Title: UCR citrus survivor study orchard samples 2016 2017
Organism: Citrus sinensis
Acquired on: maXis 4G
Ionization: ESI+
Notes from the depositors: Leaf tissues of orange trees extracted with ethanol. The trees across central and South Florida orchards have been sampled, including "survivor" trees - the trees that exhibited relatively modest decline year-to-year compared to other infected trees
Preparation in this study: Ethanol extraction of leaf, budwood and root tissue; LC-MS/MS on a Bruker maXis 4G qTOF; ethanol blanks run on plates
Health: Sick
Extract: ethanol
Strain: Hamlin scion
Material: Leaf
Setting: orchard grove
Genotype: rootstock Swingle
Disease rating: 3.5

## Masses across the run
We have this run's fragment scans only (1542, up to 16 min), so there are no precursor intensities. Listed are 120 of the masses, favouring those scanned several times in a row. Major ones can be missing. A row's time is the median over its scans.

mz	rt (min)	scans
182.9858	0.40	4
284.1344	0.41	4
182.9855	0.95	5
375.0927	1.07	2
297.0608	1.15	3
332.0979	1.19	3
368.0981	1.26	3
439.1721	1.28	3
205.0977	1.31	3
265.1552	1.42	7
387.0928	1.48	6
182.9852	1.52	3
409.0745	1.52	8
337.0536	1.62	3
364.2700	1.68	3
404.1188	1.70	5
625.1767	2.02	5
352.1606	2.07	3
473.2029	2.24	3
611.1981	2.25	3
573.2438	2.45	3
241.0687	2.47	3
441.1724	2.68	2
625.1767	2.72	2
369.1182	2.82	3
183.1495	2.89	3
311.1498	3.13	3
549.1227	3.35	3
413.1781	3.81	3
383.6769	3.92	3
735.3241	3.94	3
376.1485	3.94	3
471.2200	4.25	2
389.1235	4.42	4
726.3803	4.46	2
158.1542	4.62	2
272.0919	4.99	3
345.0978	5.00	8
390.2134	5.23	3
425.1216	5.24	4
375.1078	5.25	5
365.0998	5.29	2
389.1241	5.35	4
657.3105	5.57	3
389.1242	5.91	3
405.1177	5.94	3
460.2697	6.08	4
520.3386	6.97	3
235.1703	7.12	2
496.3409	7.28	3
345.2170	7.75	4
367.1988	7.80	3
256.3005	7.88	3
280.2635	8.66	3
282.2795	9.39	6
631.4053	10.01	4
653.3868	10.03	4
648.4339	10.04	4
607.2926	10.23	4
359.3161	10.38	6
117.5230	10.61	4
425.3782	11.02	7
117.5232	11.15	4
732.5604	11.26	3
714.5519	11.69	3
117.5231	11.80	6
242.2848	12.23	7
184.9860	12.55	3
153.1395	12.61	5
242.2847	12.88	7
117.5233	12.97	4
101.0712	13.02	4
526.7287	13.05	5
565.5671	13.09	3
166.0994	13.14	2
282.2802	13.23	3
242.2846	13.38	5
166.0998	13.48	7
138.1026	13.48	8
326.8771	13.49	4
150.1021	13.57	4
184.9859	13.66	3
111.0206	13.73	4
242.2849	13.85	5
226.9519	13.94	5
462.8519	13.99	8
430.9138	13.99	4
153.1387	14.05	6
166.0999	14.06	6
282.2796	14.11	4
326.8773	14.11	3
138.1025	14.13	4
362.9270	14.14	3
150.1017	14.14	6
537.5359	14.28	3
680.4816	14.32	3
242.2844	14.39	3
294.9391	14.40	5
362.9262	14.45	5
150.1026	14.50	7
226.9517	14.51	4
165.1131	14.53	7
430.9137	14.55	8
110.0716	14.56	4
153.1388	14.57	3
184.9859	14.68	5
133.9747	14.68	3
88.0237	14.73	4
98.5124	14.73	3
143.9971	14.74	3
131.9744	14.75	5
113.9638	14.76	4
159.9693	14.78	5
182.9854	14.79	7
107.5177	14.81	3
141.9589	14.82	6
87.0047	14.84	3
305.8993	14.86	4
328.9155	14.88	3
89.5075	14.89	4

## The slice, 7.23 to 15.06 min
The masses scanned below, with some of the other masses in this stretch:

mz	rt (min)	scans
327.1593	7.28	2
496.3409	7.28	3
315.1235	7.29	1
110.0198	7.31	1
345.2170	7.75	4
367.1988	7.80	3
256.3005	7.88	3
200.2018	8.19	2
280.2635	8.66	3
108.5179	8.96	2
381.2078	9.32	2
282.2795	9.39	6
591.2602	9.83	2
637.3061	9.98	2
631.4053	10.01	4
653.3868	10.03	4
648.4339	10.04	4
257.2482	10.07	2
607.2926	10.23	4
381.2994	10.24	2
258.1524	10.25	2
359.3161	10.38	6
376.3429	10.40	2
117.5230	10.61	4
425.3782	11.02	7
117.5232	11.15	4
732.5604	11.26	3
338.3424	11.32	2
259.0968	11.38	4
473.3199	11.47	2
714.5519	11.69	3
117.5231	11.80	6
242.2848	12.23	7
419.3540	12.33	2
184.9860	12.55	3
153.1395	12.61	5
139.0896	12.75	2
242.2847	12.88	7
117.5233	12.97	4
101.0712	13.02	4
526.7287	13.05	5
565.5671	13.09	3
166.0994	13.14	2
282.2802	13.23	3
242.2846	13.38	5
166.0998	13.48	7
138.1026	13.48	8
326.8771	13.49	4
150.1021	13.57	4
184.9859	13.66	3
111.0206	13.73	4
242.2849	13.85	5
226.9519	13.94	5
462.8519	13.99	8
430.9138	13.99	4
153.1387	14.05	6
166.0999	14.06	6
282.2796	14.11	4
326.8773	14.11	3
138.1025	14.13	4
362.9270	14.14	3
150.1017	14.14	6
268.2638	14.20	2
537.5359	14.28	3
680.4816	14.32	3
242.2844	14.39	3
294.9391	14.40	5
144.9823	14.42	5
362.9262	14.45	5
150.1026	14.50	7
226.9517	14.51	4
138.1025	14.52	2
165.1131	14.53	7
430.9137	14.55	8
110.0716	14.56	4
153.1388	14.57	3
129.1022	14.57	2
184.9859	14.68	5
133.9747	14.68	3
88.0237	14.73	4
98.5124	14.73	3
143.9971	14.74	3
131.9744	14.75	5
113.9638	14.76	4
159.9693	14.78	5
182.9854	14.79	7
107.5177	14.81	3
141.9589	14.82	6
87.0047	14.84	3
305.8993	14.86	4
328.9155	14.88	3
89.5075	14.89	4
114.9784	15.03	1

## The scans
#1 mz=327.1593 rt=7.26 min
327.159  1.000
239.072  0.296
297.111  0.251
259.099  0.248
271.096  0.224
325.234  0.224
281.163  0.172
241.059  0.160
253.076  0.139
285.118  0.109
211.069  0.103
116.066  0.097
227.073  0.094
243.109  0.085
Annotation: Tentative composition C20H23O4+.

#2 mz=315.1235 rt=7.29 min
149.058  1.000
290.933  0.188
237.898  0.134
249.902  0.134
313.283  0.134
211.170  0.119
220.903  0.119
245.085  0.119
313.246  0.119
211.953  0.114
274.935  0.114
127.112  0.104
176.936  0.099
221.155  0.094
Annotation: Tentative composition C18H19O5+. This scan alone may not settle the call. Much of the strong signal is not assigned to this ion.

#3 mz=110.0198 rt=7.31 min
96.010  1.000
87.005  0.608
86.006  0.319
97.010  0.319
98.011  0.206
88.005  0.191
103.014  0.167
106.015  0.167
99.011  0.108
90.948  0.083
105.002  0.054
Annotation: Likely inorganic or metal-containing ion. This scan alone may not settle the call. Confidence 0.78.

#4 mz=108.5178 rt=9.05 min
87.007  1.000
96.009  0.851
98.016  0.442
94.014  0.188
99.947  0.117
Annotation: No annotation.

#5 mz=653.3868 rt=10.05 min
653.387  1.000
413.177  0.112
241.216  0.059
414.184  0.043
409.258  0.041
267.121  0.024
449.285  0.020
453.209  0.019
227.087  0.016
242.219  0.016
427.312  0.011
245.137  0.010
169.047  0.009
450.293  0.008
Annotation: C33H58NaO11+; most likely C33H58O11 as [M+Na]+. No structure assigned. Confidence 0.91. Class: Carboxylic acids and derivatives.
Assigned peaks: 653.387 = C33H58NaO11+ precursor | 453.209 = C21H34NaO9+ | 241.216 = C15H29O2+ | 227.087 = C18H11+ | 169.047 = C6H10NaO4+

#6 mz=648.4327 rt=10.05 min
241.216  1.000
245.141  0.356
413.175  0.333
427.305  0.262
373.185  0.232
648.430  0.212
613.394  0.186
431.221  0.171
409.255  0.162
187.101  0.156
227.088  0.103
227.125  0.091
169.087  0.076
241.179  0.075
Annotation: Appears at about the same time as scan 5, and the two masses fit one molecule, C33H58O11, as [M+Na]+ there and [M+NH4]+ here. That would make the ion C33H62NO11+.
Assigned peaks: 648.430 = C33H62NO11+ precursor | 613.394 = C33H57O10+ | 427.305 = C24H43O6+ | 373.185 = C18H29O8+ | 241.216 = C15H29O2+ | 241.179 = C14H25O3+ | 169.087 = C9H13O3+

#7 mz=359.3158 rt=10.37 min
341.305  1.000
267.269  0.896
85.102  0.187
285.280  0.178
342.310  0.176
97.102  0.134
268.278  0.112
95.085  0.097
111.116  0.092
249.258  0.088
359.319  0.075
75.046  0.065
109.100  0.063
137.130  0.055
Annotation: Ion formula C21H43O4+; adduct and structure open. Confidence 1.00.
Assigned peaks: 359.319 = C21H43O4+ precursor | 341.305 = C21H41O3+ | 285.280 = C18H37O2+ | 267.269 = C18H35O+ | 249.258 = C18H33+ | 111.116 = C8H15+ | 109.100 = C8H13+ | 97.102 = C7H13+ | 95.085 = C7H11+ | 85.102 = C6H13+

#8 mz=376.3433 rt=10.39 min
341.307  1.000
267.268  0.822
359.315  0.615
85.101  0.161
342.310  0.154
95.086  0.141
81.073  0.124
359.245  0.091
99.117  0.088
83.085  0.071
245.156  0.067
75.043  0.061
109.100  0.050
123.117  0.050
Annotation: Probably MG 18:0, C21H42O4, as [M+NH4]+. Confidence 0.72.
Assigned peaks: 359.315 = C21H43O4+ | 341.307 = C21H41O3+ | 267.268 = C18H35O+ | 123.117 = C9H15+ | 109.100 = C8H13+ | 99.117 = C7H15+ | 95.086 = C7H11+ | 85.101 = C6H13+ | 83.085 = C6H11+ | 75.043 = C3H7O2+

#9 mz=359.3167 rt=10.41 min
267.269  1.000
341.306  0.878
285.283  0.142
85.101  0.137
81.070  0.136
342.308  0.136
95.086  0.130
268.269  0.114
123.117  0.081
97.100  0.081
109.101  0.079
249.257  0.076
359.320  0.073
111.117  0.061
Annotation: Appears at about the same time as scan 8, and together they fit one molecule, C21H42O4, as [M+NH4]+ there and [M+H]+ here. That would make the ion C21H43O4+.
Assigned peaks: 341.306 = C21H41O3+ | 267.269 = C18H35O+ | 249.257 = C18H33+ | 123.117 = C9H15+ | 111.117 = C8H15+ | 109.101 = C8H13+ | 97.100 = C7H13+ | 95.086 = C7H11+ | 85.101 = C6H13+ | 81.070 = C6H9+

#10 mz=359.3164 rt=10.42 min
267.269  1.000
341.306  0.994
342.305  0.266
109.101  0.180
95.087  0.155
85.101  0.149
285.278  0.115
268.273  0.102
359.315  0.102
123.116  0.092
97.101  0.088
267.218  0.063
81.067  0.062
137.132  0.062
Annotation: Elutes with scan 8, and together they fit one molecule, C21H42O4, as [M+NH4]+ there and [M+H]+ here. The ion is then C21H43O4+.
Assigned peaks: 359.315 = C21H43O4+ precursor | 341.306 = C21H41O3+ | 285.278 = C18H37O2+ | 267.269 = C18H35O+ | 137.132 = C10H17+ | 123.116 = C9H15+ | 109.101 = C8H13+ | 97.101 = C7H13+ | 85.101 = C6H13+

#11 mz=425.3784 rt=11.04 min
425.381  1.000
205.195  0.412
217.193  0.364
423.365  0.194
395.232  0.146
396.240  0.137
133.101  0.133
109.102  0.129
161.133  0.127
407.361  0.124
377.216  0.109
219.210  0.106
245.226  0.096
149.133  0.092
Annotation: Ion formula C30H49O+; adduct and structure open. Confidence 0.99.
Chance of each structure: Urs-12-en-3-one, CC1CCC2(C)CCC3(C)C(=CCC4C5(C)CCC(=O)C(C)(C)C5CCC43C)C2C1C as [M+H]+: 0.05 | Olean-12-en-3-one, CC1(C)CCC2(C)CCC3(C)C(=CCC4C5(C)CCC(=O)C(C)(C)C5CCC43C)C2C1 as [M+H]+: 0.04 | Protopanaxadiol, CC(C)=CCCC(C)(O)C1CCC2(C)C1C(O)CC1C3(C)CCC(O)C(C)(C)C3CCC12C as [M+H-2H2O]+: 0.04 | something else: 0.87
Assigned peaks: 425.381 = C30H49O+ precursor | 245.226 = C18H29+ | 219.210 = C16H27+ | 217.193 = C16H25+ | 205.195 = C15H25+ | 161.133 = C12H17+ | 149.133 = C11H17+ | 133.101 = C10H13+ | 109.102 = C8H13+

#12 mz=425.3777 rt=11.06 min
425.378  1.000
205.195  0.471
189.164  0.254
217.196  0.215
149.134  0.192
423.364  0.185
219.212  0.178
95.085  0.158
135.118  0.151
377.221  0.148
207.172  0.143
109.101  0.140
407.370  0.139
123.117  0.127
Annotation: Ion formula C30H49O+; adduct and structure open. Confidence 1.00.
Assigned peaks: 425.378 = C30H49O+ precursor | 407.370 = C30H47+ | 219.212 = C16H27+ | 217.196 = C16H25+ | 205.195 = C15H25+ | 189.164 = C14H21+ | 149.134 = C11H17+ | 135.118 = C10H15+ | 123.117 = C9H15+ | 109.101 = C8H13+ | 95.085 = C7H11+

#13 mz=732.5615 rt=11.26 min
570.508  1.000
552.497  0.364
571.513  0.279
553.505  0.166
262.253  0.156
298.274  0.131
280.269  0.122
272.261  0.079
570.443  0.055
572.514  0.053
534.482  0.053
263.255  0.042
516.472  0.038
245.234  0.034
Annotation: C40H78NO10+; most likely C40H77NO10 as [M+H]+. No structure assigned. Confidence 0.93.
Assigned peaks: 570.508 = C34H68NO5+ | 552.497 = C34H66NO4+ | 298.274 = C18H36NO2+ | 262.253 = C18H32N+

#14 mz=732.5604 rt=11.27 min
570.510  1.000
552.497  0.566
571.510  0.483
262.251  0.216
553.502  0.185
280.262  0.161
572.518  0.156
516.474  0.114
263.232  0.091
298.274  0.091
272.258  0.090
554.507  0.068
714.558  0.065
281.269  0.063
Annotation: C40H78NO10+; most likely C40H77NO10 as [M+H]+. No structure assigned. Confidence 0.95. Class: Sphingolipids.
Assigned peaks: 571.510 = C38H67O3+ | 570.510 = C34H68NO5+ | 552.497 = C34H66NO4+ | 298.274 = C18H36NO2+ | 280.262 = C18H34NO+ | 272.258 = C16H34NO2+ | 262.251 = C18H32N+

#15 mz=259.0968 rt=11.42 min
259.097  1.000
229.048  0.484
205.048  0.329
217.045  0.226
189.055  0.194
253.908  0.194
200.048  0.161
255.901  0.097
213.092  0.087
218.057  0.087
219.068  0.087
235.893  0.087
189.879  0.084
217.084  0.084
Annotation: Ion formula C15H15O4+; adduct and structure open. Confidence 0.99.
Chance of each structure: Ptaeroxylin, CC1=CCc2c(cc3oc(C)cc(=O)c3c2O)OC1 as [M+H]+: 0.18 | 5-hydroxy-2,2,8-trimethylpyrano[2,3-f]chromen-10-one, Cc1cc(=O)c2c3c(c(O)cc2o1)C=CC(C)(C)O3 as [M+H]+: 0.05 | CC(=CCc1c(O)cc(O)c2c(=O)cc(C)oc12)CO as [M+H-H2O]+: 0.04 | CC1=CCc2c(cc(O)c3c(=O)cc(C)oc23)OC1 as [M+H]+: 0.04 | something else: 0.69
Assigned peaks: 259.097 = C15H15O4+ precursor | 229.048 = C13H9O4+ | 217.084 = C13H13O3+ | 213.092 = C14H13O2+ | 205.048 = C11H9O4+ | 189.055 = C11H9O3+

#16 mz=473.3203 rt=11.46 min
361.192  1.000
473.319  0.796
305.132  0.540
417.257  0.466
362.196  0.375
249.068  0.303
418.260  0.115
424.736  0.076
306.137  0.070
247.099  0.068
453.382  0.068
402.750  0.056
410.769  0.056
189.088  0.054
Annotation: C29H46O3P+; most likely C29H45O3P as [M+H]+. No structure assigned. Confidence 0.90. Class: Benzene and substituted derivatives.
Chance of each structure for C29H45O3P [M+H]+: CC(C)(C)c1ccc(OP(C)(=O)Oc2ccc(C(C)(C)C)cc2C(C)(C)C)c(C(C)(C)C)c1: 0.25 | bis(2,4-ditert-butylphenyl) methyl phosphite, COP(Oc1ccc(C(C)(C)C)cc1C(C)(C)C)Oc1ccc(C(C)(C)C)cc1C(C)(C)C: 0.14 | Cc1cc(C(C)(C)C)c(OP(O)Oc2ccc(C(C)(C)C)cc2C(C)(C)C)c(C(C)(C)C)c1: 0.11 | something else: 0.50
Assigned peaks: 473.319 = C29H46O3P+ precursor | 417.257 = C25H38O3P+ | 361.192 = C21H30O3P+ | 305.132 = C17H22O3P+

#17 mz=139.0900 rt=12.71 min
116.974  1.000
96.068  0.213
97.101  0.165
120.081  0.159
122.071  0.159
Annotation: No annotation.

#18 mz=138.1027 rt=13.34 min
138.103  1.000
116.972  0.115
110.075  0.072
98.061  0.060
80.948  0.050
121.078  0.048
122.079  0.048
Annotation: Ion formula C7H12N3+; adduct and structure open. This scan alone may not settle the call.

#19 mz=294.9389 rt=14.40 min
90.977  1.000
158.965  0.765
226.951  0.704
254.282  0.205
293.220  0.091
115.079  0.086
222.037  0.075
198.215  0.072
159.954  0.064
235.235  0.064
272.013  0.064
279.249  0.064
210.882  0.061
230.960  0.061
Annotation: Likely salt cluster ion. Confidence 0.97.

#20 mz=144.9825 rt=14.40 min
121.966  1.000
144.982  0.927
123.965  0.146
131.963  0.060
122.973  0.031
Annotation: Likely inorganic or metal-containing ion. Confidence 0.80.

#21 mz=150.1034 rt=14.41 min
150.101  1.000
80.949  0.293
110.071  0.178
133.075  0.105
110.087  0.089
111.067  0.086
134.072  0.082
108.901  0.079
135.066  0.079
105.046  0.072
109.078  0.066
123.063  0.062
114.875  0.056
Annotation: Ion formula C8H12N3+; adduct and structure open. This scan alone may not settle the call.

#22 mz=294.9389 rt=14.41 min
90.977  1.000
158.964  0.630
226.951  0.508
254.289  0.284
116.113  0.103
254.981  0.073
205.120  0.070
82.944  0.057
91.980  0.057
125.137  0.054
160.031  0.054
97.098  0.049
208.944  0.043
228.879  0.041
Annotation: Likely salt cluster ion. Confidence 0.97.

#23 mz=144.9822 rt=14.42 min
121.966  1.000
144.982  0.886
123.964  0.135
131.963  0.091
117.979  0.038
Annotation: Likely inorganic or metal-containing ion. Confidence 0.80.

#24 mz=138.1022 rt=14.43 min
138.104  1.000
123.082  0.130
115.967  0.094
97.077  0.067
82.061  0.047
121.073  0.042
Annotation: Ion formula C7H12N3+; adduct and structure open.

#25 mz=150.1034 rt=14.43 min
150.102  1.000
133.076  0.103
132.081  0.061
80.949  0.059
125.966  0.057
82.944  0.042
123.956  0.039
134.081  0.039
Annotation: Tentative composition C8H12N3+. This scan alone may not settle the call.

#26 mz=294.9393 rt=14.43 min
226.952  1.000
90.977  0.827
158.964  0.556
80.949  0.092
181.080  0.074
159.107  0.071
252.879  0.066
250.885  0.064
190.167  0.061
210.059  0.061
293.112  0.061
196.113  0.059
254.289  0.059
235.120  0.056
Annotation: Likely salt cluster ion. Confidence 0.97.

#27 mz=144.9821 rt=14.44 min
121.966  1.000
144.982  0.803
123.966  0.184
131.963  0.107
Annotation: Likely inorganic or metal-containing ion. Confidence 0.80.

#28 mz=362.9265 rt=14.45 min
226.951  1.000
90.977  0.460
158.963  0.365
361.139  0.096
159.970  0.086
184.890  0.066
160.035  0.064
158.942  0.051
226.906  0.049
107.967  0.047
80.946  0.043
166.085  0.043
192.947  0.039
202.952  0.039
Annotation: Likely salt cluster ion. Confidence 0.80.

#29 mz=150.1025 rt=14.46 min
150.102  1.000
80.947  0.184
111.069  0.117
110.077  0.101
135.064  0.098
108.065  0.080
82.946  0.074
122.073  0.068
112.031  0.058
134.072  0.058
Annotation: Tentative composition C8H12N3+. This scan alone may not settle the call.

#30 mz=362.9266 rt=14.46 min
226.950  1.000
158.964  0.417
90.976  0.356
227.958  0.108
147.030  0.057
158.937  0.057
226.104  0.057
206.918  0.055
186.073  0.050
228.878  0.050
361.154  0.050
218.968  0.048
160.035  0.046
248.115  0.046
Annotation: Likely salt cluster ion. Confidence 0.80.

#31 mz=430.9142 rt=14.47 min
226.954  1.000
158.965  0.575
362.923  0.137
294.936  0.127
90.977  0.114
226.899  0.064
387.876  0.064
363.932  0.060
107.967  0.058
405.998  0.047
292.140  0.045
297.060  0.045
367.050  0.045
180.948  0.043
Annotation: Likely salt cluster ion. Confidence 0.80.

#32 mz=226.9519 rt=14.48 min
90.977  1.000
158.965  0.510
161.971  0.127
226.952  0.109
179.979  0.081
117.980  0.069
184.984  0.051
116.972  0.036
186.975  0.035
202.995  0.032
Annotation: Likely salt cluster ion. Confidence 0.80.

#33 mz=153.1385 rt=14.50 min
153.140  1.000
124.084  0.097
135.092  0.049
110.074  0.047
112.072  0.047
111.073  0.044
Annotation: Tentative composition C9H17N2+.

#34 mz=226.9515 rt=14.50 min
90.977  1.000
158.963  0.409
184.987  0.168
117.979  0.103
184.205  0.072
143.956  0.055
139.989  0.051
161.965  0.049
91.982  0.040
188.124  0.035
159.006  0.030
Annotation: Likely salt cluster ion. Confidence 0.80.

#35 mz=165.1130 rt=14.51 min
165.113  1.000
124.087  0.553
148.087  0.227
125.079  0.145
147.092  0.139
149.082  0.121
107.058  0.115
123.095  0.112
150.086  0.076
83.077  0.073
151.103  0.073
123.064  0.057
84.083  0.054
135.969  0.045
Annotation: Ion formula C8H13N4+; adduct and structure open. This scan alone may not settle the call. Confidence 0.95.
Assigned peaks: 165.113 = C8H13N4+ precursor | 149.082 = C7H9N4+ | 148.087 = C8H10N3+ | 124.087 = C6H10N3+

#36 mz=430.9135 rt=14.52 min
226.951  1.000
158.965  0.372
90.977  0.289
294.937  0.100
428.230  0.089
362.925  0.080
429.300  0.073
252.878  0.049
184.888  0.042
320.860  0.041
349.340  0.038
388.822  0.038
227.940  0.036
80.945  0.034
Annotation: Likely salt cluster ion. Confidence 0.80.

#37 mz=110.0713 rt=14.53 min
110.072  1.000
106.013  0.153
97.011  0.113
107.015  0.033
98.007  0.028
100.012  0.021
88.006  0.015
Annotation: C5H8N3+; most likely C5H7N3 as [M+H]+. No structure assigned.

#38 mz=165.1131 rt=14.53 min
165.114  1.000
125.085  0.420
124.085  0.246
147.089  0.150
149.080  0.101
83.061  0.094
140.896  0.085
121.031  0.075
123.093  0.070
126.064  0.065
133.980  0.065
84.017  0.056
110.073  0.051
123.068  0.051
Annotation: Ion formula C8H13N4+; adduct and structure open. This scan alone may not settle the call.

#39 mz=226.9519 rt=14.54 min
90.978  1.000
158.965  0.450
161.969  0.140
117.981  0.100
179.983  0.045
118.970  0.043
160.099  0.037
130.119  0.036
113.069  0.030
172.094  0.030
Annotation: Likely salt cluster ion. Confidence 0.80.

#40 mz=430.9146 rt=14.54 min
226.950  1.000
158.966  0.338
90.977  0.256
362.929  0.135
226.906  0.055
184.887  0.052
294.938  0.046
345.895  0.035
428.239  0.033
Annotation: Likely salt cluster ion. Confidence 0.80.

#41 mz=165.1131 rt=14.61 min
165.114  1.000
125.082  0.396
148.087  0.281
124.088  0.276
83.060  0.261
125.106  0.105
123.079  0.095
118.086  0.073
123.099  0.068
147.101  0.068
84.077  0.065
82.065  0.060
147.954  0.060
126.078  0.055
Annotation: Ion formula C8H13N4+; adduct and structure open. Confidence 1.00.
Assigned peaks: 165.114 = C8H13N4+ precursor | 148.087 = C8H10N3+ | 125.106 = C7H13N2+ | 125.082 = C5H9N4+ | 124.088 = C6H10N3+ | 83.060 = C4H7N2+ | 82.065 = C5H8N+

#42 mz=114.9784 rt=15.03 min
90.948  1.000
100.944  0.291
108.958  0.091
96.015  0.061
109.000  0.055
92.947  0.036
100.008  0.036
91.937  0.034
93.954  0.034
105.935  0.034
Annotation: Likely inorganic or metal-containing ion. Confidence 0.80.

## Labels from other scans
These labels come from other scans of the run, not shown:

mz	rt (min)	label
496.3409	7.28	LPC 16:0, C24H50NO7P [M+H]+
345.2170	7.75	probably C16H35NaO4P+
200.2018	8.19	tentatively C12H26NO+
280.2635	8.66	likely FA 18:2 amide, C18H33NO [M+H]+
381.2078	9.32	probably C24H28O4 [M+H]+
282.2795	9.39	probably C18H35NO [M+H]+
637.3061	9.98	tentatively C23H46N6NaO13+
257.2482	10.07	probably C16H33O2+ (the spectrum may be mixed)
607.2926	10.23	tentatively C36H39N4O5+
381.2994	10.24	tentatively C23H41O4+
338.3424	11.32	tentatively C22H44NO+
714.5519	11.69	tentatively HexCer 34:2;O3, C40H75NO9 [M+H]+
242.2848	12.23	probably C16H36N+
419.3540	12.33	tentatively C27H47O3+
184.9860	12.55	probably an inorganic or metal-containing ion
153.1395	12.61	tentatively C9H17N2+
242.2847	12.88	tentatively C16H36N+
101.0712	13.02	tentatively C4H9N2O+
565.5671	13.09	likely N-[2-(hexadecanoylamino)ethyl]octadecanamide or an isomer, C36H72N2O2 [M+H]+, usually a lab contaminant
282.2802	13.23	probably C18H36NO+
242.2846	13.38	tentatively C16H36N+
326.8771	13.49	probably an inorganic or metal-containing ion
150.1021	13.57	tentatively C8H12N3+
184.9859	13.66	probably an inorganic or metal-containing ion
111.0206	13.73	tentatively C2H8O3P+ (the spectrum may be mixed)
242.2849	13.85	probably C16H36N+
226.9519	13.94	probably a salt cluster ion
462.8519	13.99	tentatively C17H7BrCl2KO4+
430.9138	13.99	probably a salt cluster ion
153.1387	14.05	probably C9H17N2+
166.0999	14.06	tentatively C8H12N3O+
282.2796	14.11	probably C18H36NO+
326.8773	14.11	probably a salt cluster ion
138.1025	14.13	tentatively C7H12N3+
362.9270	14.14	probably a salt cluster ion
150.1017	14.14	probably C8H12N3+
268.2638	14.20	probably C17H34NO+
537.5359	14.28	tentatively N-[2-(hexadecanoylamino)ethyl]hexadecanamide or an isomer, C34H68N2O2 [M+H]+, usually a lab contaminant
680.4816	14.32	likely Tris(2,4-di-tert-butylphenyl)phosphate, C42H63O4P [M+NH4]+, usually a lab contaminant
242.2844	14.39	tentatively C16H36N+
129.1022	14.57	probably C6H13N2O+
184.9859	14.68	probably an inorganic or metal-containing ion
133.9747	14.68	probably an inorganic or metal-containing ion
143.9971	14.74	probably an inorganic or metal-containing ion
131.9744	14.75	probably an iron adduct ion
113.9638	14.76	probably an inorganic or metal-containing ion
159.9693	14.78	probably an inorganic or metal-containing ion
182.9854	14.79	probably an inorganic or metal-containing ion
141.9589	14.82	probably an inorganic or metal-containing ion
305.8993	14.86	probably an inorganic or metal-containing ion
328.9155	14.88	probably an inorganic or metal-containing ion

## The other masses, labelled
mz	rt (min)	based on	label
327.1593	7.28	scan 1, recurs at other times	tentatively C20H23O4+ (perhaps background, or a peak's tail)
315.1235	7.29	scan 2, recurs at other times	tentatively C18H19O5+ (the spectrum may be mixed) (perhaps background, or a peak's tail)
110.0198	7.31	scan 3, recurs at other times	probably an inorganic or metal-containing ion (perhaps background, or a peak's tail)
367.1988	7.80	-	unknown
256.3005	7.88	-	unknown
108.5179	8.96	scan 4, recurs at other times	unknown (perhaps background, or a peak's tail)
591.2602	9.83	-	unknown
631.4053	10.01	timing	probably [M+H]+ of the molecule that gives 653.3868 (C33H58O11)
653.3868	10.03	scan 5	probably C33H58O11 [M+Na]+
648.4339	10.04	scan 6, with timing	probably [M+NH4]+ of the molecule that gives 653.3868 (C33H58O11)
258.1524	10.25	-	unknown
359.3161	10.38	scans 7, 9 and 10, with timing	probably [M+H]+ of the molecule that gives 376.3429 (likely MG 18:0)
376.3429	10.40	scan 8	likely MG 18:0, C21H42O4 [M+NH4]+
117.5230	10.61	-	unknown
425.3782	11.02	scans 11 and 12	C30H49O+
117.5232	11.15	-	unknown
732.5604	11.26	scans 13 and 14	probably C40H77NO10 [M+H]+
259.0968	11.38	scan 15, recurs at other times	C15H15O4+ (perhaps background, or a peak's tail)
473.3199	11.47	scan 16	probably C29H45O3P [M+H]+
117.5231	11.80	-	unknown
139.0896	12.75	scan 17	unknown
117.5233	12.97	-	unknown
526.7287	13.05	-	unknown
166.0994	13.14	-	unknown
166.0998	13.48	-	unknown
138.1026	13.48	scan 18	probably C7H12N3+
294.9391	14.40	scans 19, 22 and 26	probably a salt cluster ion
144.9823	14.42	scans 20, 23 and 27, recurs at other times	probably an inorganic or metal-containing ion (perhaps background, or a peak's tail)
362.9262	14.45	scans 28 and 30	probably a salt cluster ion
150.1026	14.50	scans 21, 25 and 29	probably C8H12N3+
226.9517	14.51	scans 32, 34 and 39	probably a salt cluster ion
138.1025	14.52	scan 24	probably C7H12N3+
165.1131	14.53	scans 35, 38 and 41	probably C8H13N4+
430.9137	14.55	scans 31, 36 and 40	probably a salt cluster ion
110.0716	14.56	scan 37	probably C5H7N3 [M+H]+
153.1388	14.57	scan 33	tentatively C9H17N2+
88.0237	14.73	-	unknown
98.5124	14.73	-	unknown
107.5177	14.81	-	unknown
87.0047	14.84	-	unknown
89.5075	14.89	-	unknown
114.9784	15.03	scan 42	probably an inorganic or metal-containing ion

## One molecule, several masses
- At 10.03 min, 3 masses probably come from one molecule, C33H58O11: 653.3868 [M+Na]+, 631.4053 [M+H]+ and 648.4339 [M+NH4]+.
- At 10.40 min, 2 masses probably come from one molecule, likely MG 18:0 (C21H42O4): 376.3429 [M+NH4]+ and 359.3161 [M+H]+.